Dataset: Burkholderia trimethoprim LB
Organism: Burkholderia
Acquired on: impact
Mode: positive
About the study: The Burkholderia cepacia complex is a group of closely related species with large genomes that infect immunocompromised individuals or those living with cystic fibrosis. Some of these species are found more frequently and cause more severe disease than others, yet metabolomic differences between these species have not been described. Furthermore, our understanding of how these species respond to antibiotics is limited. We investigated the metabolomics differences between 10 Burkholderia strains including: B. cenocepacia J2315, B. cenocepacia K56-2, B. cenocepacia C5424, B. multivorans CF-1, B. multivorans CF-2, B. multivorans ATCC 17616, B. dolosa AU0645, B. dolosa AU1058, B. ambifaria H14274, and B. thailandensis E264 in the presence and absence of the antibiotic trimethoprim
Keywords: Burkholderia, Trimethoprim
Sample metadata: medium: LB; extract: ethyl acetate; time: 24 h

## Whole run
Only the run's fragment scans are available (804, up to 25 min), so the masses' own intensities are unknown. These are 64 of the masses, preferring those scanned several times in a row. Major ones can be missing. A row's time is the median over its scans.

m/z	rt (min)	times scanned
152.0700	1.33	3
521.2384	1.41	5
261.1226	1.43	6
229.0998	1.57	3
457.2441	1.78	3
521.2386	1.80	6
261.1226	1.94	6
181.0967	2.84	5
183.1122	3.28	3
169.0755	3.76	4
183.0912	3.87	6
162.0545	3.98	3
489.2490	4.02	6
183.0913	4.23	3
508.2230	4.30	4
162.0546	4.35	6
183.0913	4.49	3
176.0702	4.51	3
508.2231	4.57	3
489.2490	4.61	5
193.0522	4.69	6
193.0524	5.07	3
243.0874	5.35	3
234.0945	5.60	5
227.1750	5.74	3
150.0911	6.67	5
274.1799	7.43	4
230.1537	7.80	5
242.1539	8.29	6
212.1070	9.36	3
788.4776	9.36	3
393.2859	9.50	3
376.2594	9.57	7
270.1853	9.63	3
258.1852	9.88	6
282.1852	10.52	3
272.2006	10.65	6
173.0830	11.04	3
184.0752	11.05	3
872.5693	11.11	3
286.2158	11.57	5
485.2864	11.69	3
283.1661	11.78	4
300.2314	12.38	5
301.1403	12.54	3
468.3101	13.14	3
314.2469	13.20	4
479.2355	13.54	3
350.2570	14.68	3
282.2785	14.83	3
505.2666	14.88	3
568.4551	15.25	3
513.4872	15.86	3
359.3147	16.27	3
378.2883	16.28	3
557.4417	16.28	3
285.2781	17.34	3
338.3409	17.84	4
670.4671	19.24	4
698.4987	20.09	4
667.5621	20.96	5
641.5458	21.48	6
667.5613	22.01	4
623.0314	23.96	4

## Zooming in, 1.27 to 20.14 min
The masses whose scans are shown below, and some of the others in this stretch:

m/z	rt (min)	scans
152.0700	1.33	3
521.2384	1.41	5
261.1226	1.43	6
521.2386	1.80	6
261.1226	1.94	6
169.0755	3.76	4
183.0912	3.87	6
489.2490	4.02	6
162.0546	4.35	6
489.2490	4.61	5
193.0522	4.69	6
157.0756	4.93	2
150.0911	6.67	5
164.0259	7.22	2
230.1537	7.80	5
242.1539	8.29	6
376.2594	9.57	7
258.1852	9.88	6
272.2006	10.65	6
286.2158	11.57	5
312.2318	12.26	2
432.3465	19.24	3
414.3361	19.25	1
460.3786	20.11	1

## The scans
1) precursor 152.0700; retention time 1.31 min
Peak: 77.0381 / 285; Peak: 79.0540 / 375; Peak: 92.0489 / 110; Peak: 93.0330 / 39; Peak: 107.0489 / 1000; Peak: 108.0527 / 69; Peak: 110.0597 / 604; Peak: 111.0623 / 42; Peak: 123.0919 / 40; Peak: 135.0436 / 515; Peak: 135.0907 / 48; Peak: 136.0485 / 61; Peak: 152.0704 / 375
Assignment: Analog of N1-Methyl-2-pyridone-5-carboxamide (Cn1cc(C(=N)O)ccc1=O); mass difference -0.9952, +CH -N. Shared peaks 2, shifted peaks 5. Formula C8H9NO2, [M+H]+. The link is tentative.
Assigned peaks: 77.0381 = C6H5+; 79.0540 = C6H7+; 92.0489 = C6H6N+; 93.0330 = C6H5O+; 107.0489 = C7H7O+; 110.0597 = C6H8NO+; 135.0436 = C8H7O2+; 152.0704 = precursor

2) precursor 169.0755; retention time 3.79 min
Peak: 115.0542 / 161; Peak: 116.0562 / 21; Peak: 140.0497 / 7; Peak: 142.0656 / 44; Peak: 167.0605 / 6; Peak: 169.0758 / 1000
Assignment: [M+H]+, C11H8N2, c1ccc2c(c1)[nH]c1cnccc12, Norharman [level 2] Could also be Carboline (c1ccc2c(c1)[nH]c1ncccc12).
Assigned peaks: 115.0542 = C9H7+; 140.0497 = C10H6N+; 142.0656 = C10H8N+; 169.0758 = precursor

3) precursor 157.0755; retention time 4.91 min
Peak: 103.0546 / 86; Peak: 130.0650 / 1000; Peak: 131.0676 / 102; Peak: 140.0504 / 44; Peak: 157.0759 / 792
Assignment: Likely formula C10H8N2 ([M+H]+, ion C10H9N2+). Estimated probability 0.95.
Assigned peaks: 103.0546 = C8H7+; 130.0650 = C9H8N+; 157.0759 = precursor

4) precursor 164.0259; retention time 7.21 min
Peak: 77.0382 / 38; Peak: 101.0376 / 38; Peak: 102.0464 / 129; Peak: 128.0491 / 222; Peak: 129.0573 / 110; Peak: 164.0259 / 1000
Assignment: Composition C9H7ClN+; not identified further. Possibly formed in the source. Estimated probability 0.99.
Assigned peaks: 77.0382 = C6H5+; 101.0376 = C8H5+; 102.0464 = C8H6+•; 128.0491 = C9H6N+; 129.0573 = C9H7N+•; 164.0259 = precursor

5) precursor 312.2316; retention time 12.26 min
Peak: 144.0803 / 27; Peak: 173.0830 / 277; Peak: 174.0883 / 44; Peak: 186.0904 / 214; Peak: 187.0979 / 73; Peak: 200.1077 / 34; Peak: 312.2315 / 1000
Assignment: Likely formula C21H29NO ([M+H]+, ion C21H30NO+). Estimated probability 0.98.
Assigned peaks: 144.0803 = C10H10N+; 173.0830 = C11H11NO+•; 186.0904 = C12H12NO+; 187.0979 = C12H13NO+•; 200.1077 = C13H14NO+; 312.2315 = precursor
Ranked candidates for C21H29NO [M+H]+: CCCCCCC=CCCCc1cc(=O)c2ccccc2n1C (in silico) 0.15; CCCCCCCCC=CCc1[nH]c2ccccc2c(=O)c1C 0.10; not listed 0.75

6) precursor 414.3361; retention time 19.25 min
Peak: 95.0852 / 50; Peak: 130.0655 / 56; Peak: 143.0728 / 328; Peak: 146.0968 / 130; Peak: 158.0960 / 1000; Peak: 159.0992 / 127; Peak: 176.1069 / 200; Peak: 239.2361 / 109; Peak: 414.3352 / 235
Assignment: Composition C27H44NO2+; not identified further. Estimated probability 0.96.
Assigned peaks: 95.0852 = C7H11+; 130.0655 = C9H8N+; 143.0728 = C10H9N+•; 146.0968 = C10H12N+; 158.0960 = C11H12N+; 176.1069 = C11H14NO+; 239.2361 = C16H31O+; 414.3352 = precursor

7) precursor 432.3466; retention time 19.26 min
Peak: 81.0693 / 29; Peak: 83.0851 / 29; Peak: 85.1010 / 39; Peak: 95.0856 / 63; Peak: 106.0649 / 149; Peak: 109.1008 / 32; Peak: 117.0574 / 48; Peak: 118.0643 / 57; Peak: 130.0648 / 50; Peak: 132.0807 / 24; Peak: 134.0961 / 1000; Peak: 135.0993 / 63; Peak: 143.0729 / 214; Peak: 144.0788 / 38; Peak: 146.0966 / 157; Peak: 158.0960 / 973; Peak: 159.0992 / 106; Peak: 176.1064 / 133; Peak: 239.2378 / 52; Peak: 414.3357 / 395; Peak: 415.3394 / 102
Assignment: Likely formula C27H45NO3 ([M+H]+, ion C27H46NO3+). Estimated probability 0.97.
Assigned peaks: 95.0856 = C7H11+; 106.0649 = C7H8N+; 118.0643 = C8H8N+; 130.0648 = C9H8N+; 134.0961 = C9H12N+; 143.0729 = C10H9N+•; 146.0966 = C10H12N+; 158.0960 = C11H12N+; 176.1064 = C11H14NO+; 239.2378 = C16H31O+; 414.3357 = C27H44NO2+

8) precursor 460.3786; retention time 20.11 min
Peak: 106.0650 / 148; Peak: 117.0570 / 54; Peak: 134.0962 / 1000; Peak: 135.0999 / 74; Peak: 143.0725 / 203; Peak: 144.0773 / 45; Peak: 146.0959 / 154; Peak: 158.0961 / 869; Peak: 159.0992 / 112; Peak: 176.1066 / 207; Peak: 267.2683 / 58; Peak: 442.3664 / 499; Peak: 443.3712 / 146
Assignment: Likely formula C29H49NO3 ([M+H]+, ion C29H50NO3+). Estimated probability 0.82.
Assigned peaks: 106.0650 = C7H8N+; 134.0962 = C9H12N+; 143.0725 = C10H9N+•; 146.0959 = C10H12N+; 158.0961 = C11H12N+; 176.1066 = C11H14NO+; 267.2683 = C18H35O+; 442.3664 = C29H48NO2+
Ranked candidates for C29H49NO3 [M+H]+: CCCCCCCCCCCCCCCCCC(=O)NC(CO)C(O)C=Cc1ccccc1 0.21; not listed 0.79

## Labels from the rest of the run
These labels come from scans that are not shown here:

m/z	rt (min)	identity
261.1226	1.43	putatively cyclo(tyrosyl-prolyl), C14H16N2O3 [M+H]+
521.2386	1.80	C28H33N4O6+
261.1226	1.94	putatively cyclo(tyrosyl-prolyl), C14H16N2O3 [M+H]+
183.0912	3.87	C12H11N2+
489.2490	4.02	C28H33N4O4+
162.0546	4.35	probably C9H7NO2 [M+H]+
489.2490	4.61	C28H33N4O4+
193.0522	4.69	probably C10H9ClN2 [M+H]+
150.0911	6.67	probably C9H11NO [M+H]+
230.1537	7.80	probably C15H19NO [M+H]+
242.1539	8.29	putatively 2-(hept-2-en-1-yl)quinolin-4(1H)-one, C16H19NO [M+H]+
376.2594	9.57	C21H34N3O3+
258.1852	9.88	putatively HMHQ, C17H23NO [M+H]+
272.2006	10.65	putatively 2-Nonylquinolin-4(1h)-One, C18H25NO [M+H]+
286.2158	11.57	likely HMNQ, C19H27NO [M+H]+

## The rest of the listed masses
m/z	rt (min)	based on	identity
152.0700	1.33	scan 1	probably C8H9NO2 [M+H]+
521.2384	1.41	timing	probably [2M+H]+ of the molecule that gives 261.1226 (putatively cyclo(tyrosyl-prolyl))
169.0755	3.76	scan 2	putatively Norharman or an isomer, C11H8N2 [M+H]+
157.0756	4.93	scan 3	probably C10H8N2 [M+H]+
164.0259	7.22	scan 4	C9H7ClN+
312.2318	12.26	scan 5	probably C21H29NO [M+H]+
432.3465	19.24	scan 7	probably C27H45NO3 [M+H]+
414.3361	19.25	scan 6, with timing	probably [M+H-H2O]+ of the molecule that gives 432.3465 (C27H45NO3)
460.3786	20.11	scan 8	probably C29H49NO3 [M+H]+

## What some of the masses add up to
- At 1.43 min, 2 masses probably come from one molecule, putatively cyclo(tyrosyl-prolyl) (C14H16N2O3): 261.1226 [M+H]+ and 521.2384 [2M+H]+.
- At 19.24 min, 2 masses probably come from one molecule, C27H45NO3: 432.3465 [M+H]+ and 414.3361 [M+H-H2O]+.